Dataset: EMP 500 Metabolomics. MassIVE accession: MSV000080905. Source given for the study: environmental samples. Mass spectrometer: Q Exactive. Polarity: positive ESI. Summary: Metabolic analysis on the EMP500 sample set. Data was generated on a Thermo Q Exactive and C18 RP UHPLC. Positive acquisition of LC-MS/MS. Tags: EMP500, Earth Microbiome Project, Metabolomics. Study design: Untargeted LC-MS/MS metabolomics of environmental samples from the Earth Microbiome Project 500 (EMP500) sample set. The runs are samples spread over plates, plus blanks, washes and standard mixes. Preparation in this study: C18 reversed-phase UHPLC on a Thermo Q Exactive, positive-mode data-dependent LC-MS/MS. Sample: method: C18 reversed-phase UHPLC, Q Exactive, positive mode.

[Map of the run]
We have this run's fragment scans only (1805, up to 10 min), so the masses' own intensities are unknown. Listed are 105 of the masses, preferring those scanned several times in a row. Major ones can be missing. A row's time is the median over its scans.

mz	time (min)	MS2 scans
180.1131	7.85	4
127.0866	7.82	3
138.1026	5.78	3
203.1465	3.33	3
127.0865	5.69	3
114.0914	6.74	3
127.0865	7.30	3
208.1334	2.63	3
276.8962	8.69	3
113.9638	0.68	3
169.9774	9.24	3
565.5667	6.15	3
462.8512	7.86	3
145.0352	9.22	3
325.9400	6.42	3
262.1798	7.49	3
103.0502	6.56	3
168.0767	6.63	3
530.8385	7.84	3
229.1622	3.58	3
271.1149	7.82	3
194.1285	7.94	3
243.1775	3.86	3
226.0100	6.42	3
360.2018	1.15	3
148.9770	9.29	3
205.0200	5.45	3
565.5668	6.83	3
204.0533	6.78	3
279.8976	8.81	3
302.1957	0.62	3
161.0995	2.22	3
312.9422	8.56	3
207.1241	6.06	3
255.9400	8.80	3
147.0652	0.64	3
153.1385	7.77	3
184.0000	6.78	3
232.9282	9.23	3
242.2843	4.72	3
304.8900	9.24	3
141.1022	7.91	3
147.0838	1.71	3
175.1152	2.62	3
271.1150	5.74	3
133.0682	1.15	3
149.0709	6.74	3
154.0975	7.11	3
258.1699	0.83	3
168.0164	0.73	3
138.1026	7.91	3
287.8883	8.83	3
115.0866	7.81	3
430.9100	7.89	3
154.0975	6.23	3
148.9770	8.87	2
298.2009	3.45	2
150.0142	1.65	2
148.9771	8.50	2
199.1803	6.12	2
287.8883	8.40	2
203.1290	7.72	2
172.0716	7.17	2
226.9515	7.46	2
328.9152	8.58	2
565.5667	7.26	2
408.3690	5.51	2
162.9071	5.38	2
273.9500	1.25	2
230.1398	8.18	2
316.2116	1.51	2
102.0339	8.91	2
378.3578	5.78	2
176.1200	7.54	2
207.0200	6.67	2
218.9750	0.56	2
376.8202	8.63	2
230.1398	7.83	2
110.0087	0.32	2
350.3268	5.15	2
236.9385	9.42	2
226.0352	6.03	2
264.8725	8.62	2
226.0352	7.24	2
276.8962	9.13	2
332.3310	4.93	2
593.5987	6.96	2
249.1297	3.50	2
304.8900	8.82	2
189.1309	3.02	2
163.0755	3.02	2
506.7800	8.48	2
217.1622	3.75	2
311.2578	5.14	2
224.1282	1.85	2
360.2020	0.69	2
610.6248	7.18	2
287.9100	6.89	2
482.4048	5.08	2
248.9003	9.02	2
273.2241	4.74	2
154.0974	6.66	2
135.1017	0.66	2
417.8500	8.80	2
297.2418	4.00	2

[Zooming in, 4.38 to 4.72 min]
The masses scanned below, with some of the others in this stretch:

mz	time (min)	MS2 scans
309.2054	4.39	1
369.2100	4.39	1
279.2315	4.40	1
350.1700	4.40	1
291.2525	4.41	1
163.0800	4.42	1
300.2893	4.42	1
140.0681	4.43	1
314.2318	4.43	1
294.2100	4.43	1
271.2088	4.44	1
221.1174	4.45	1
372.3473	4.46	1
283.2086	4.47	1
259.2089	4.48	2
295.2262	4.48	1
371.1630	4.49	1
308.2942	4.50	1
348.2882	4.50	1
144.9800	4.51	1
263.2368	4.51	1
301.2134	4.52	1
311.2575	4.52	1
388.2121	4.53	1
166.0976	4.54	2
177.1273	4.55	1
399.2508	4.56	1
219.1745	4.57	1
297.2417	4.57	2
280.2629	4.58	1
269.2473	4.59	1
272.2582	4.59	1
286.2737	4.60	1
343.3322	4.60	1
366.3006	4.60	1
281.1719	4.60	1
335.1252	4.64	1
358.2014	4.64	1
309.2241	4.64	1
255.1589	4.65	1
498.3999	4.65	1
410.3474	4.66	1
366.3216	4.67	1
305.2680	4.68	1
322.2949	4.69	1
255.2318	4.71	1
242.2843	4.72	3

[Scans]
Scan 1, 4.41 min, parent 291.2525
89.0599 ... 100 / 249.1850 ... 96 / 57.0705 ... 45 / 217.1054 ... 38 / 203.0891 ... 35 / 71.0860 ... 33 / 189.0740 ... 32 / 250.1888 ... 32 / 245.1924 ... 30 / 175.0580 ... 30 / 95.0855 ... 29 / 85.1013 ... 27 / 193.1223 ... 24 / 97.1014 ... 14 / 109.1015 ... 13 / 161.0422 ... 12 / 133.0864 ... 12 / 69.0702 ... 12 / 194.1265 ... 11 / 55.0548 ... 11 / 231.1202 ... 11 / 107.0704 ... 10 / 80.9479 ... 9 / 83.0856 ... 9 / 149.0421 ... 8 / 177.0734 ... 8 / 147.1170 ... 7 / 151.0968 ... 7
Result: [M+H]+ of C16H34O4; a weak lead is 2-[2-(2-decoxyethoxy)ethoxy]ethanol, CCCCCCCCCCOCCOCCOCCO or something close to it.

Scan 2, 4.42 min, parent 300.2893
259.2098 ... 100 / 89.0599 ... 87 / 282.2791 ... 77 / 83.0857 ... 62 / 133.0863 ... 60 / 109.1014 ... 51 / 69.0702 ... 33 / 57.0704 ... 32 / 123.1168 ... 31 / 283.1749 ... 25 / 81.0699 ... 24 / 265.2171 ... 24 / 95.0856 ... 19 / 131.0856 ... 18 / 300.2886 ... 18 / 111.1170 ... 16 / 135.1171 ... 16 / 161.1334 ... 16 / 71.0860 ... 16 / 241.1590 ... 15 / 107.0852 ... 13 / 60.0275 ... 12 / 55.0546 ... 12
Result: Composition C18H38NO2+; not identified further.
Peak assignments: m/z 55.0546 C4H7+ | m/z 57.0704 C4H9+ | m/z 69.0702 C5H9+ | m/z 71.0860 C5H11+ | m/z 81.0699 C6H9+ | m/z 83.0857 C6H11+ | m/z 95.0856 C7H11+ | m/z 107.0852 C8H11+ | m/z 109.1014 C8H13+ | m/z 111.1170 C8H15+ | m/z 123.1168 C9H15+ | m/z 135.1171 C10H15+ | m/z 161.1334 C12H17+ | m/z 282.2791 C18H36NO+ (H2O lost) | m/z 300.2886 C18H38NO2+ precursor

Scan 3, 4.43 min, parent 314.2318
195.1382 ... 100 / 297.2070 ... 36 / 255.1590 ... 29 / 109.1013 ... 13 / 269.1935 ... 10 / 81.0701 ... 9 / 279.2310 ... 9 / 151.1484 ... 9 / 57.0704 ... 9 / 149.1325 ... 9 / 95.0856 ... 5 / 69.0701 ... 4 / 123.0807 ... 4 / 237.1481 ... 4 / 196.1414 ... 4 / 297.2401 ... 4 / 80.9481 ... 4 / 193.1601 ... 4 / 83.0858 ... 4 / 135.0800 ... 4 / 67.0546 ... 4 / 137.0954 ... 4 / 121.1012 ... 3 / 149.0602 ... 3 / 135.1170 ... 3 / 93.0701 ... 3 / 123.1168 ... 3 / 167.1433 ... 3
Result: Ion C17H32NO4+, likely [M+NH4]+ of C17H28O4; structure open.
Peak assignments: m/z 57.0704 C4H9+ | m/z 69.0701 C5H9+ | m/z 81.0701 C6H9+ | m/z 95.0856 C7H11+ | m/z 109.1013 C8H13+ | m/z 123.0807 C8H11O+ | m/z 149.1325 C11H17+ | m/z 151.1484 C11H19+ | m/z 195.1382 C12H19O2+ | m/z 237.1481 C14H21O3+ | m/z 255.1590 C14H23O4+ (C3H9N lost) | m/z 297.2070 C17H29O4+ (NH3 lost)

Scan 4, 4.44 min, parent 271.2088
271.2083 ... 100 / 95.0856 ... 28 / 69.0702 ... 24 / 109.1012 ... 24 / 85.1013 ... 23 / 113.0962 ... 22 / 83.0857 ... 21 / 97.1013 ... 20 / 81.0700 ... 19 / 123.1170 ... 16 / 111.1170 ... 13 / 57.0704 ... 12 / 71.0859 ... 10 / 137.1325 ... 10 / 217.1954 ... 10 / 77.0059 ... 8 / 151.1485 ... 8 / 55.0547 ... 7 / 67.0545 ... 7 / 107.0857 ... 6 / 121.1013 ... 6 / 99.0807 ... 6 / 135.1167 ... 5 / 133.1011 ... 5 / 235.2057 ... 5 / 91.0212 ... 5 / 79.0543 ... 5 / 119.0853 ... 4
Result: Ion C16H31OS+, likely [M+H]+ of C16H30OS; structure open. A better scan would help confirm this.
Peak assignments: m/z 55.0547 C4H7+ | m/z 57.0704 C4H9+ | m/z 67.0545 C5H7+ | m/z 69.0702 C5H9+ | m/z 71.0859 C5H11+ | m/z 77.0059 C2H5OS+ | m/z 79.0543 C6H7+ | m/z 81.0700 C6H9+ | m/z 83.0857 C6H11+ | m/z 85.1013 C6H13+ | m/z 91.0212 C3H7OS+ | m/z 95.0856 C7H11+ | m/z 97.1013 C7H13+ | m/z 99.0807 C6H11O+ | m/z 107.0857 C8H11+ | m/z 109.1012 C8H13+ | m/z 111.1170 C8H15+ | m/z 113.0962 C7H13O+ | m/z 119.0853 C9H11+ | m/z 121.1013 C9H13+ | m/z 123.1170 C9H15+ | m/z 133.1011 C10H13+ | m/z 135.1167 C10H15+ | m/z 137.1325 C10H17+ | m/z 151.1485 C11H19+ | m/z 217.1954 C16H25+ | m/z 235.2057 C16H27O+ | m/z 271.2083 C16H31OS+ precursor

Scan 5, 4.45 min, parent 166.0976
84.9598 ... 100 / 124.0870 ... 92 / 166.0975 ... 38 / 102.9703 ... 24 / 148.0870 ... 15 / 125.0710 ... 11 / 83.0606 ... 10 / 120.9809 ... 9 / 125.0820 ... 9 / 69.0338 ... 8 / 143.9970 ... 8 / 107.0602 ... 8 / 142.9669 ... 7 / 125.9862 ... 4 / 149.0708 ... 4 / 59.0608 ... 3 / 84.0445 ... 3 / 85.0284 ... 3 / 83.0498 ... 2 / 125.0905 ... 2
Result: Best ion formula, uncertain: C8H12N3O+.

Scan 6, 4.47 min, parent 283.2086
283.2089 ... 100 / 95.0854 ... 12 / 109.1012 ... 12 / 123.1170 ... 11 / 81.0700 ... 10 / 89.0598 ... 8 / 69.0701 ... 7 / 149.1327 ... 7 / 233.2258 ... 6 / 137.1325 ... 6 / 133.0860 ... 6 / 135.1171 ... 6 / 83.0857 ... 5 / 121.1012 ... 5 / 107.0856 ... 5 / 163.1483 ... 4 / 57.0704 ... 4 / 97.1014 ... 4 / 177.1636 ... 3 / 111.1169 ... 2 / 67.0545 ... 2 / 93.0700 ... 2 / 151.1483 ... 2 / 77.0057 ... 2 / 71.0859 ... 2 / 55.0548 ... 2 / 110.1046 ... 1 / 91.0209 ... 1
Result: Best ion formula, uncertain: C17H31OS+.
Peak assignments: m/z 55.0548 C4H7+ | m/z 57.0704 C4H9+ | m/z 67.0545 C5H7+ | m/z 69.0701 C5H9+ | m/z 71.0859 C5H11+ | m/z 77.0057 C2H5OS+ | m/z 81.0700 C6H9+ | m/z 83.0857 C6H11+ | m/z 91.0209 C3H7OS+ | m/z 93.0700 C7H9+ | m/z 95.0854 C7H11+ | m/z 97.1014 C7H13+ | m/z 107.0856 C8H11+ | m/z 109.1012 C8H13+ | m/z 111.1169 C8H15+ | m/z 121.1012 C9H13+ | m/z 123.1170 C9H15+ | m/z 135.1171 C10H15+ | m/z 137.1325 C10H17+ | m/z 149.1327 C11H17+ | m/z 151.1483 C11H19+ | m/z 163.1483 C12H19+ | m/z 177.1636 C13H21+ | m/z 233.2258 C17H29+ (H2OS lost) | m/z 283.2089 C17H31OS+ precursor

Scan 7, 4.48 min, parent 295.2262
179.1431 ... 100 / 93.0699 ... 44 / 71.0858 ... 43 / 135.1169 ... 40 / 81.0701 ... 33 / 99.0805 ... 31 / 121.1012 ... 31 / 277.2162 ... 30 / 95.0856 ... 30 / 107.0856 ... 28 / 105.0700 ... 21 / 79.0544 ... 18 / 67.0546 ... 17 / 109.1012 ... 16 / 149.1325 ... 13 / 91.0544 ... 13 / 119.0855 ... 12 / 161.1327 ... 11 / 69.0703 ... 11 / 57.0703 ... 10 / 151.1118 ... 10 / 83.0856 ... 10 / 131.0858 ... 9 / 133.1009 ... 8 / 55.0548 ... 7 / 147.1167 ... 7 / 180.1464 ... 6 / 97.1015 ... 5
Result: [M+H]+ of FA 18:3;O, C18H30O3; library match, given at the level the spectrum supports. Only the carbons, unsaturation and extra oxygens of the chain are known. Compound class: fatty acid.
Peak assignments: m/z 55.0548 C4H7+ | m/z 67.0546 C5H7+ | m/z 69.0703 C5H9+ | m/z 71.0858 C5H11+ | m/z 79.0544 C6H7+ | m/z 81.0701 C6H9+ | m/z 83.0856 C6H11+ | m/z 91.0544 C7H7+ | m/z 93.0699 C7H9+ | m/z 95.0856 C7H11+ | m/z 97.1015 C7H13+ | m/z 99.0805 C6H11O+ | m/z 105.0700 C8H9+ | m/z 107.0856 C8H11+ | m/z 109.1012 C8H13+ | m/z 119.0855 C9H11+ | m/z 121.1012 C9H13+ | m/z 131.0858 C10H11+ | m/z 133.1009 C10H13+ | m/z 135.1169 C10H15+ | m/z 147.1167 C11H15+ | m/z 149.1325 C11H17+ | m/z 151.1118 C10H15O+ | m/z 161.1327 C12H17+ | m/z 179.1431 C12H19O+ | m/z 277.2162 C18H29O2+ (H2O lost)

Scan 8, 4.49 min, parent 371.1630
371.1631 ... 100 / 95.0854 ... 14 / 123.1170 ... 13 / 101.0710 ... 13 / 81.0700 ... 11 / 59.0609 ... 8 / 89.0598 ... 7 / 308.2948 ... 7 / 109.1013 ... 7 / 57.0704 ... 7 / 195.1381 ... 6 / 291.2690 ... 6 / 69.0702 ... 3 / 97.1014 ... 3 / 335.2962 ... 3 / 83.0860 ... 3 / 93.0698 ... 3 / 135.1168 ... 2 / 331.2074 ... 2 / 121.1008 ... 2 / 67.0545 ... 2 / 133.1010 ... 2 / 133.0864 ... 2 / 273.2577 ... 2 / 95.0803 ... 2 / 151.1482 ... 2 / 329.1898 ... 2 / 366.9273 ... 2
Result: By mass alone: 151.1482 C11H19+, 135.1168 C10H15+, 133.1010 C10H13+, 133.0864 C6H13O3+, 123.1170 C9H15+, 121.1008 C9H13+, 109.1013 C8H13+, 101.0710 C4H9N2O+, 97.1014 C7H13+, 95.0854 C7H11+, 93.0698 C7H9+, 89.0598 C4H9O2+, 83.0860 C6H11+, 81.0700 C6H9+, 69.0702 C5H9+, 67.0545 C5H7+, 59.0609 C2H7N2+, 57.0704 C4H9+. Commonly read as 89.0598 (polyethylene glycol unit), though other structures fit. Tentative formulas, best first: C17H27N2O5S+, score 0.13.

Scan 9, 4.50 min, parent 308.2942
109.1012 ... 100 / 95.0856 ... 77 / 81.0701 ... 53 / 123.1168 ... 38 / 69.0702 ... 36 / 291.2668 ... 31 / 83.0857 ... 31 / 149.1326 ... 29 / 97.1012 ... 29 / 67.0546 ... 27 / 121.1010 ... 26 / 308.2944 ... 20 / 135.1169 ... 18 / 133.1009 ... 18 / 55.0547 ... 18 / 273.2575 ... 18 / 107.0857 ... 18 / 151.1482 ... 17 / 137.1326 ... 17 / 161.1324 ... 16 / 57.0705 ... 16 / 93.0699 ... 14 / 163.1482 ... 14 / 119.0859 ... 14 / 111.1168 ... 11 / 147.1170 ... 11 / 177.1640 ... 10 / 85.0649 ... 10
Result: Composition C20H38NO+; not identified further.
Peak assignments: m/z 55.0547 C4H7+ | m/z 57.0705 C4H9+ | m/z 67.0546 C5H7+ | m/z 69.0702 C5H9+ | m/z 81.0701 C6H9+ | m/z 83.0857 C6H11+ | m/z 85.0649 C5H9O+ | m/z 93.0699 C7H9+ | m/z 95.0856 C7H11+ | m/z 97.1012 C7H13+ | m/z 107.0857 C8H11+ | m/z 109.1012 C8H13+ | m/z 111.1168 C8H15+ | m/z 119.0859 C9H11+ | m/z 121.1010 C9H13+ | m/z 123.1168 C9H15+ | m/z 133.1009 C10H13+ | m/z 135.1169 C10H15+ | m/z 137.1326 C10H17+ | m/z 147.1170 C11H15+ | m/z 149.1326 C11H17+ | m/z 151.1482 C11H19+ | m/z 161.1324 C12H17+ | m/z 163.1482 C12H19+ | m/z 177.1640 C13H21+ | m/z 273.2575 C20H33+ (H2O + NH3 lost) | m/z 291.2668 C20H35O+ (NH3 lost) | m/z 308.2944 C20H38NO+ precursor

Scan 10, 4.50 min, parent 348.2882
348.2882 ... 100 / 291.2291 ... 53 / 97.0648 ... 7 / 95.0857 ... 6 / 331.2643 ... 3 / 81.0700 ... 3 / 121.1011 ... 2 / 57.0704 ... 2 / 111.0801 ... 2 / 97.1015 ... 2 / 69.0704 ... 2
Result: By mass alone: 95.0857 C7H11+, 81.0700 C6H9+.

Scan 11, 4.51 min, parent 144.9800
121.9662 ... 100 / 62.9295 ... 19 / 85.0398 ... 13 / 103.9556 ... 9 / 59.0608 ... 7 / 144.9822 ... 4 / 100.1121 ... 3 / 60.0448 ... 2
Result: Not annotated.

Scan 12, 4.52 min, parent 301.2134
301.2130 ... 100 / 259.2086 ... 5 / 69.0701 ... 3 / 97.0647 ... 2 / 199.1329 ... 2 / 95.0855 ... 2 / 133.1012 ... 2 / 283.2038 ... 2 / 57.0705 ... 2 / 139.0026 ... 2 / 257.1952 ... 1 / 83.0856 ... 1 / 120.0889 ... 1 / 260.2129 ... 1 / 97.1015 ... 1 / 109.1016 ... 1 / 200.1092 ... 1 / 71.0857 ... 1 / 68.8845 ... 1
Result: Best ion formula, uncertain: C18H30NaO2+. This ion alone may not settle the call.
Peak assignments: m/z 57.0705 C4H9+ | m/z 69.0701 C5H9+ | m/z 71.0857 C5H11+ | m/z 83.0856 C6H11+ | m/z 95.0855 C7H11+ | m/z 97.0647 C6H9O+ | m/z 97.1015 C7H13+ | m/z 109.1016 C8H13+ | m/z 133.1012 C10H13+ | m/z 283.2038 C18H28NaO+ (H2O lost) | m/z 301.2130 C18H30NaO2+ precursor

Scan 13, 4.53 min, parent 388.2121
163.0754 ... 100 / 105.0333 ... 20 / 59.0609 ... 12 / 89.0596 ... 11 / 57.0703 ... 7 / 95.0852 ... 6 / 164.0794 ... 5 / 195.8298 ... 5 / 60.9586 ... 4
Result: Best ion formula, uncertain: C22H30NO5+.
Peak assignments: m/z 57.0703 C4H9+ | m/z 95.0852 C7H11+ | m/z 105.0333 C7H5O+ | m/z 163.0754 C10H11O2+

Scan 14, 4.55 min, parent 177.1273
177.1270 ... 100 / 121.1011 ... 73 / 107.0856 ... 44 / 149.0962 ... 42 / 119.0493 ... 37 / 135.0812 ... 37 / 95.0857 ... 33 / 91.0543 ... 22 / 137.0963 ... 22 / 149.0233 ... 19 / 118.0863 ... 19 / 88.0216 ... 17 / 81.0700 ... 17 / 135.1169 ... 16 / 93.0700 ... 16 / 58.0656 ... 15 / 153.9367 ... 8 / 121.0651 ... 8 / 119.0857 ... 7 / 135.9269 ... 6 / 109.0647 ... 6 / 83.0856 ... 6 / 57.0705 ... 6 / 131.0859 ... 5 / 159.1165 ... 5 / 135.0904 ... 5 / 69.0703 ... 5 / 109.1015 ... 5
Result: Ion C12H17O+, likely [M+H]+ of C12H16O; structure open.
Peak assignments: m/z 57.0705 C4H9+ | m/z 69.0703 C5H9+ | m/z 81.0700 C6H9+ (C6H8O lost) | m/z 83.0856 C6H11+ (C6H6O lost) | m/z 91.0543 C7H7+ (C5H10O lost) | m/z 93.0700 C7H9+ (C5H8O lost) | m/z 95.0857 C7H11+ (C5H6O lost) | m/z 107.0856 C8H11+ (C4H6O lost) | m/z 109.0647 C7H9O+ (C5H8 lost) | m/z 109.1015 C8H13+ (C4H4O lost) | m/z 119.0493 C8H7O+ (C4H10 lost) | m/z 119.0857 C9H11+ (C3H6O lost) | m/z 121.0651 C8H9O+ (C4H8 lost) | m/z 121.1011 C9H13+ (C3H4O lost) | m/z 131.0859 C10H11+ (C2H6O lost) | m/z 135.0812 C9H11O+ (C3H6 lost) | m/z 135.1169 C10H15+ (C2H2O lost) | m/z 137.0963 C9H13O+ (C3H4 lost) | m/z 149.0962 C10H13O+ (C2H4 lost) | m/z 159.1165 C12H15+ (H2O lost) | m/z 177.1270 C12H17O+ precursor

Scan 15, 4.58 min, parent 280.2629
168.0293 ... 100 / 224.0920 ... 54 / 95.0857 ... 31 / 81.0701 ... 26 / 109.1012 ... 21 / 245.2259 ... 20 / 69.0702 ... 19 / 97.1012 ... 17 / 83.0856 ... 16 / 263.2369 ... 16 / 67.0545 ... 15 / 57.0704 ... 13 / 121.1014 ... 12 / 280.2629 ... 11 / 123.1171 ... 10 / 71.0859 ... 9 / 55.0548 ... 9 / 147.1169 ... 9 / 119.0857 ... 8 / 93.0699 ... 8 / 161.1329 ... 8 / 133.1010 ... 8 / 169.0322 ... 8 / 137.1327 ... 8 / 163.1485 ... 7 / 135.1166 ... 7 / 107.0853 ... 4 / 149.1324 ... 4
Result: Composition C18H34NO+; not identified further. Class: Fatty Acyls.
Peak assignments: m/z 55.0548 C4H7+ | m/z 57.0704 C4H9+ | m/z 67.0545 C5H7+ | m/z 69.0702 C5H9+ | m/z 71.0859 C5H11+ | m/z 81.0701 C6H9+ | m/z 83.0856 C6H11+ | m/z 93.0699 C7H9+ | m/z 95.0857 C7H11+ | m/z 97.1012 C7H13+ | m/z 107.0853 C8H11+ | m/z 109.1012 C8H13+ | m/z 119.0857 C9H11+ | m/z 121.1014 C9H13+ | m/z 123.1171 C9H15+ | m/z 133.1010 C10H13+ | m/z 135.1166 C10H15+ | m/z 137.1327 C10H17+ | m/z 147.1169 C11H15+ | m/z 163.1485 C12H19+ | m/z 245.2259 C18H29+ (H2O + NH3 lost) | m/z 263.2369 C18H31O+ (NH3 lost) | m/z 280.2629 C18H34NO+ precursor

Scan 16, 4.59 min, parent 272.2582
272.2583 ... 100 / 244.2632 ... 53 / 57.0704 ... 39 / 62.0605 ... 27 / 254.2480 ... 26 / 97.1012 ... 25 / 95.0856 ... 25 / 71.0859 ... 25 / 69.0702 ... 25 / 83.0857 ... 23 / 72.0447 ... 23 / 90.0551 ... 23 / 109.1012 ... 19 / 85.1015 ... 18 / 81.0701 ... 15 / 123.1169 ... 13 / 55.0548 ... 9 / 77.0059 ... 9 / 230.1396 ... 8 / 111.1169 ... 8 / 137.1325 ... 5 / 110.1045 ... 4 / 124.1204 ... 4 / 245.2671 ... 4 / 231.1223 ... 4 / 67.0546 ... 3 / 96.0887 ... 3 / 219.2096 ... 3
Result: N-acylethanolamine; NAE 14:0; C16H33NO2; [M+H]+. The spectrum gives chain length, not branching or attachment site.
Peak assignments: m/z 55.0548 C4H7+ | m/z 57.0704 C4H9+ | m/z 62.0605 C2H8NO+ | m/z 67.0546 C5H7+ | m/z 69.0702 C5H9+ | m/z 71.0859 C5H11+ | m/z 72.0447 C3H6NO+ | m/z 81.0701 C6H9+ | m/z 83.0857 C6H11+ | m/z 85.1015 C6H13+ | m/z 90.0551 C3H8NO2+ | m/z 95.0856 C7H11+ | m/z 97.1012 C7H13+ | m/z 109.1012 C8H13+ | m/z 111.1169 C8H15+ | m/z 123.1169 C9H15+ | m/z 137.1325 C10H17+ | m/z 244.2632 C15H34NO+ (CO lost) | m/z 254.2480 C16H32NO+ (H2O lost) | m/z 272.2583 C16H34NO2+ precursor

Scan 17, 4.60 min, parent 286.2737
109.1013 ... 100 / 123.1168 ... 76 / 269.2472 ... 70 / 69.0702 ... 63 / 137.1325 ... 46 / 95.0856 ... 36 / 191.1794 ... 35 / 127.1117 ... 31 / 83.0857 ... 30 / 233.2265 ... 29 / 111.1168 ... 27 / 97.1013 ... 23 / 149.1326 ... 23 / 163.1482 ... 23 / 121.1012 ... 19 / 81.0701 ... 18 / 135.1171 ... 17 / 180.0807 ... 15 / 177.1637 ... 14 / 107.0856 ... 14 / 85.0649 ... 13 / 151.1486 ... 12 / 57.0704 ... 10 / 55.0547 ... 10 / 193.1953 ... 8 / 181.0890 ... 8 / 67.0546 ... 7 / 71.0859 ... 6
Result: Ion C17H36NO2+, likely [M+NH4]+ of C17H32O2; structure open.
Peak assignments: m/z 55.0547 C4H7+ | m/z 57.0704 C4H9+ | m/z 67.0546 C5H7+ | m/z 69.0702 C5H9+ | m/z 71.0859 C5H11+ | m/z 81.0701 C6H9+ | m/z 83.0857 C6H11+ | m/z 85.0649 C5H9O+ | m/z 95.0856 C7H11+ | m/z 97.1013 C7H13+ | m/z 107.0856 C8H11+ | m/z 109.1013 C8H13+ | m/z 111.1168 C8H15+ | m/z 121.1012 C9H13+ | m/z 123.1168 C9H15+ | m/z 127.1117 C8H15O+ | m/z 135.1171 C10H15+ | m/z 137.1325 C10H17+ | m/z 149.1326 C11H17+ | m/z 151.1486 C11H19+ | m/z 191.1794 C14H23+ | m/z 193.1953 C14H25+ | m/z 233.2265 C17H29+ (2 H2O + NH3 lost) | m/z 269.2472 C17H33O2+ (NH3 lost)

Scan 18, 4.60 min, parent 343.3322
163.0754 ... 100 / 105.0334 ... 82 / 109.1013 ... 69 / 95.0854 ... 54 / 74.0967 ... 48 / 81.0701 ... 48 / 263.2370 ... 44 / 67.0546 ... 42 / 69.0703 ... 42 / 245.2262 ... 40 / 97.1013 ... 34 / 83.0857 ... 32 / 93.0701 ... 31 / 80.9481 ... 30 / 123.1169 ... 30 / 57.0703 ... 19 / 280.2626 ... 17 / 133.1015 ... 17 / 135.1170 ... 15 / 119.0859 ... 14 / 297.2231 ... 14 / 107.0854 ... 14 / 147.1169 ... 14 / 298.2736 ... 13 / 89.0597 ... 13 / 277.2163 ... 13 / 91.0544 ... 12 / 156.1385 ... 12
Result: Neutral losses: C2H7N to 298.2736. By mass alone: 135.1170 C10H15+, 133.1015 C10H13+, 123.1169 C9H15+, 119.0859 C9H11+, 109.1013 C8H13+, 107.0854 C8H11+, 97.1013 C7H13+, 95.0854 C7H11+, 93.0701 C7H9+, 91.0544 C7H7+, 89.0597 C4H9O2+, 83.0857 C6H11+, 81.0701 C6H9+, 74.0967 C4H12N+, 69.0703 C5H9+, 67.0546 C5H7+, 57.0703 C4H9+.

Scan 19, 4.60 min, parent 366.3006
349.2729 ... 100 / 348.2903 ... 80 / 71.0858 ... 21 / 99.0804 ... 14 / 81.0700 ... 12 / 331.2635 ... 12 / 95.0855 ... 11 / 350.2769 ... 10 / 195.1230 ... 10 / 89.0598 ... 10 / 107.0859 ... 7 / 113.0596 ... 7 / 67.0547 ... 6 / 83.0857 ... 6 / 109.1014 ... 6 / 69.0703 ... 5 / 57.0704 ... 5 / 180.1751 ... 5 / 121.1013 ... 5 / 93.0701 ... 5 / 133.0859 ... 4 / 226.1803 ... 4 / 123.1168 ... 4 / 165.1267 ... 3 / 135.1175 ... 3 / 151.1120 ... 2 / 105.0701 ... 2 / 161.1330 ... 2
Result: Composition C22H40NO3+; not identified further.
Peak assignments: m/z 57.0704 C4H9+ | m/z 67.0547 C5H7+ | m/z 69.0703 C5H9+ | m/z 71.0858 C5H11+ | m/z 81.0700 C6H9+ | m/z 83.0857 C6H11+ | m/z 93.0701 C7H9+ | m/z 95.0855 C7H11+ | m/z 99.0804 C6H11O+ | m/z 107.0859 C8H11+ | m/z 109.1014 C8H13+ | m/z 113.0596 C6H9O2+ | m/z 121.1013 C9H13+ | m/z 180.1751 C12H22N+ | m/z 331.2635 C22H35O2+ (H2O + NH3 lost) | m/z 348.2903 C22H38NO2+ (H2O lost) | m/z 349.2729 C22H37O3+ (NH3 lost)

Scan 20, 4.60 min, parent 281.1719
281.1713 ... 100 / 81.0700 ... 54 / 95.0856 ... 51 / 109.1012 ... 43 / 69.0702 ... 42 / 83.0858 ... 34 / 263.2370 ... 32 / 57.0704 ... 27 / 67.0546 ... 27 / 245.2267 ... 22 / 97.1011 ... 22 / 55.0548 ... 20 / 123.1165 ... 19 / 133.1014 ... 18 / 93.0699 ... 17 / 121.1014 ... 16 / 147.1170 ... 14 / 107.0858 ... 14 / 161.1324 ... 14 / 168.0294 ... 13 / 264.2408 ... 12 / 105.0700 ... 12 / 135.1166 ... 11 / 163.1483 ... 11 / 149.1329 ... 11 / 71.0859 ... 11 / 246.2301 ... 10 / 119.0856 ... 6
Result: Best ion formula, uncertain: C14H26NaO4+.
Peak assignments: m/z 55.0548 C4H7+ | m/z 57.0704 C4H9+ | m/z 67.0546 C5H7+ | m/z 69.0702 C5H9+ | m/z 71.0859 C5H11+ | m/z 81.0700 C6H9+ | m/z 83.0858 C6H11+ | m/z 93.0699 C7H9+ | m/z 95.0856 C7H11+ | m/z 97.1011 C7H13+ | m/z 105.0700 C8H9+ | m/z 107.0858 C8H11+ | m/z 109.1012 C8H13+ | m/z 119.0856 C9H11+ | m/z 121.1014 C9H13+ | m/z 123.1165 C9H15+ | m/z 133.1014 C10H13+ | m/z 135.1166 C10H15+ | m/z 147.1170 C11H15+ | m/z 149.1329 C11H17+ | m/z 161.1324 C12H17+ | m/z 163.1483 C12H19+ | m/z 281.1713 C14H26NaO4+ precursor

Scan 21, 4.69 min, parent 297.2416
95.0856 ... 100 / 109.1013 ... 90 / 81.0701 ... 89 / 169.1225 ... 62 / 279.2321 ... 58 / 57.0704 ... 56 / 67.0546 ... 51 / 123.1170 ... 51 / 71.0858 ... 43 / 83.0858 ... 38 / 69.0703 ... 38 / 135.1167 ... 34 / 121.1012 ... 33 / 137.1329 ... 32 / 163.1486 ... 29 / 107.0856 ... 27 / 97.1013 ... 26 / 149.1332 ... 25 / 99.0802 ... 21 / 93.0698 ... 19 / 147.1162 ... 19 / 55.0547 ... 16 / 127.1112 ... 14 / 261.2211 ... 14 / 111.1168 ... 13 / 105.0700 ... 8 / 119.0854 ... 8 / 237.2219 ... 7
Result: Composition C18H33O3+; not identified further.
Peak assignments: m/z 55.0547 C4H7+ | m/z 57.0704 C4H9+ | m/z 67.0546 C5H7+ | m/z 69.0703 C5H9+ | m/z 71.0858 C5H11+ | m/z 81.0701 C6H9+ | m/z 83.0858 C6H11+ | m/z 93.0698 C7H9+ | m/z 95.0856 C7H11+ | m/z 97.1013 C7H13+ | m/z 99.0802 C6H11O+ | m/z 105.0700 C8H9+ | m/z 107.0856 C8H11+ | m/z 109.1013 C8H13+ | m/z 111.1168 C8H15+ | m/z 119.0854 C9H11+ | m/z 121.1012 C9H13+ | m/z 123.1170 C9H15+ | m/z 127.1112 C8H15O+ | m/z 135.1167 C10H15+ | m/z 137.1329 C10H17+ | m/z 147.1162 C11H15+ | m/z 149.1332 C11H17+ | m/z 163.1486 C12H19+ | m/z 169.1225 C10H17O2+ | m/z 237.2219 C16H29O+ (C2H4O2 lost) | m/z 261.2211 C18H29O+ (2 H2O lost) | m/z 279.2321 C18H31O2+ (H2O lost)

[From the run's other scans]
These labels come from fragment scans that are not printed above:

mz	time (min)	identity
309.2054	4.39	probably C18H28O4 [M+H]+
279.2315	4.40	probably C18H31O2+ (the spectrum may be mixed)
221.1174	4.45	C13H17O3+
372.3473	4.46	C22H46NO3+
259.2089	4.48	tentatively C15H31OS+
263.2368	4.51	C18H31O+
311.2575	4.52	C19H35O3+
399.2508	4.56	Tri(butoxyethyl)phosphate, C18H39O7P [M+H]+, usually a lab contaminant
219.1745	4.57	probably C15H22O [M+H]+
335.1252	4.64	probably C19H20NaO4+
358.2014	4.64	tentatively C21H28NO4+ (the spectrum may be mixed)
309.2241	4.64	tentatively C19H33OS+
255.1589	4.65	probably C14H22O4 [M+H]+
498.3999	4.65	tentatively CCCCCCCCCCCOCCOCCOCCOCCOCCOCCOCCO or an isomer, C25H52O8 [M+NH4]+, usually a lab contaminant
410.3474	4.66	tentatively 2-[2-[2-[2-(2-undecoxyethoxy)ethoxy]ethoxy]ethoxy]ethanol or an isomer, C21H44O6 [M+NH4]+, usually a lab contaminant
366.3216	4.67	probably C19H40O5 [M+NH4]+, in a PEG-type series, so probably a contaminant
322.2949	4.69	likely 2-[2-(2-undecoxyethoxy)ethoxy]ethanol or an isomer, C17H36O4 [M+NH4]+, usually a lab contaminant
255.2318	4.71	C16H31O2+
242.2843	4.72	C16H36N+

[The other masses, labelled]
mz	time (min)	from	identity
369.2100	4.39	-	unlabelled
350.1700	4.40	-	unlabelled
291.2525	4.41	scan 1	tentatively 2-[2-(2-decoxyethoxy)ethoxy]ethanol or an isomer, C16H34O4 [M+H]+, usually a lab contaminant
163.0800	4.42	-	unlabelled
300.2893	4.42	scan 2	C18H38NO2+
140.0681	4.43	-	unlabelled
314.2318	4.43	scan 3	probably C17H28O4 [M+NH4]+
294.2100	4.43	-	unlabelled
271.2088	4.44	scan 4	probably C16H30OS [M+H]+
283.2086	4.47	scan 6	tentatively C17H31OS+
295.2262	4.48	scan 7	putatively FA 18:3;O, C18H30O3 [M+H]+
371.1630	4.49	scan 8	unlabelled
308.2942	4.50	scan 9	C20H38NO+
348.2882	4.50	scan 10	unlabelled
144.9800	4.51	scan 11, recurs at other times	unlabelled (perhaps background, or a peak's tail)
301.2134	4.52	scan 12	tentatively C18H30NaO2+
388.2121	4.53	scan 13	tentatively C22H30NO5+
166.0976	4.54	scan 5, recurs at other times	tentatively C8H12N3O+ (perhaps background, or a peak's tail)
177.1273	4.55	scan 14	probably C12H16O [M+H]+
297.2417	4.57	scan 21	C18H33O3+
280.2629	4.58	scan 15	C18H34NO+
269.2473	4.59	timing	probably [M+H]+ of the molecule that gives 286.2737 (C17H32O2)
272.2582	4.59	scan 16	NAE 14:0, C16H33NO2 [M+H]+
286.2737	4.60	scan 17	probably C17H32O2 [M+NH4]+
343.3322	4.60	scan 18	unlabelled
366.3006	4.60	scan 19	C22H40NO3+
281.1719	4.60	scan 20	tentatively C14H26NaO4+
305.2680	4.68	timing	probably [M+H]+ of the molecule that gives 322.2949 (likely 2-[2-(2-undecoxyethoxy)ethoxy]ethanol or an isomer), usually a lab contaminant

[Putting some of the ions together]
- At 4.60 min, 2 masses probably come from one molecule, C17H32O2: 286.2737 [M+NH4]+ and 269.2473 [M+H]+.
- At 4.69 min, 2 masses probably come from one molecule, likely 2-[2-(2-undecoxyethoxy)ethoxy]ethanol or an isomer (C17H36O4), usually a lab contaminant: 322.2949 [M+NH4]+ and 305.2680 [M+H]+.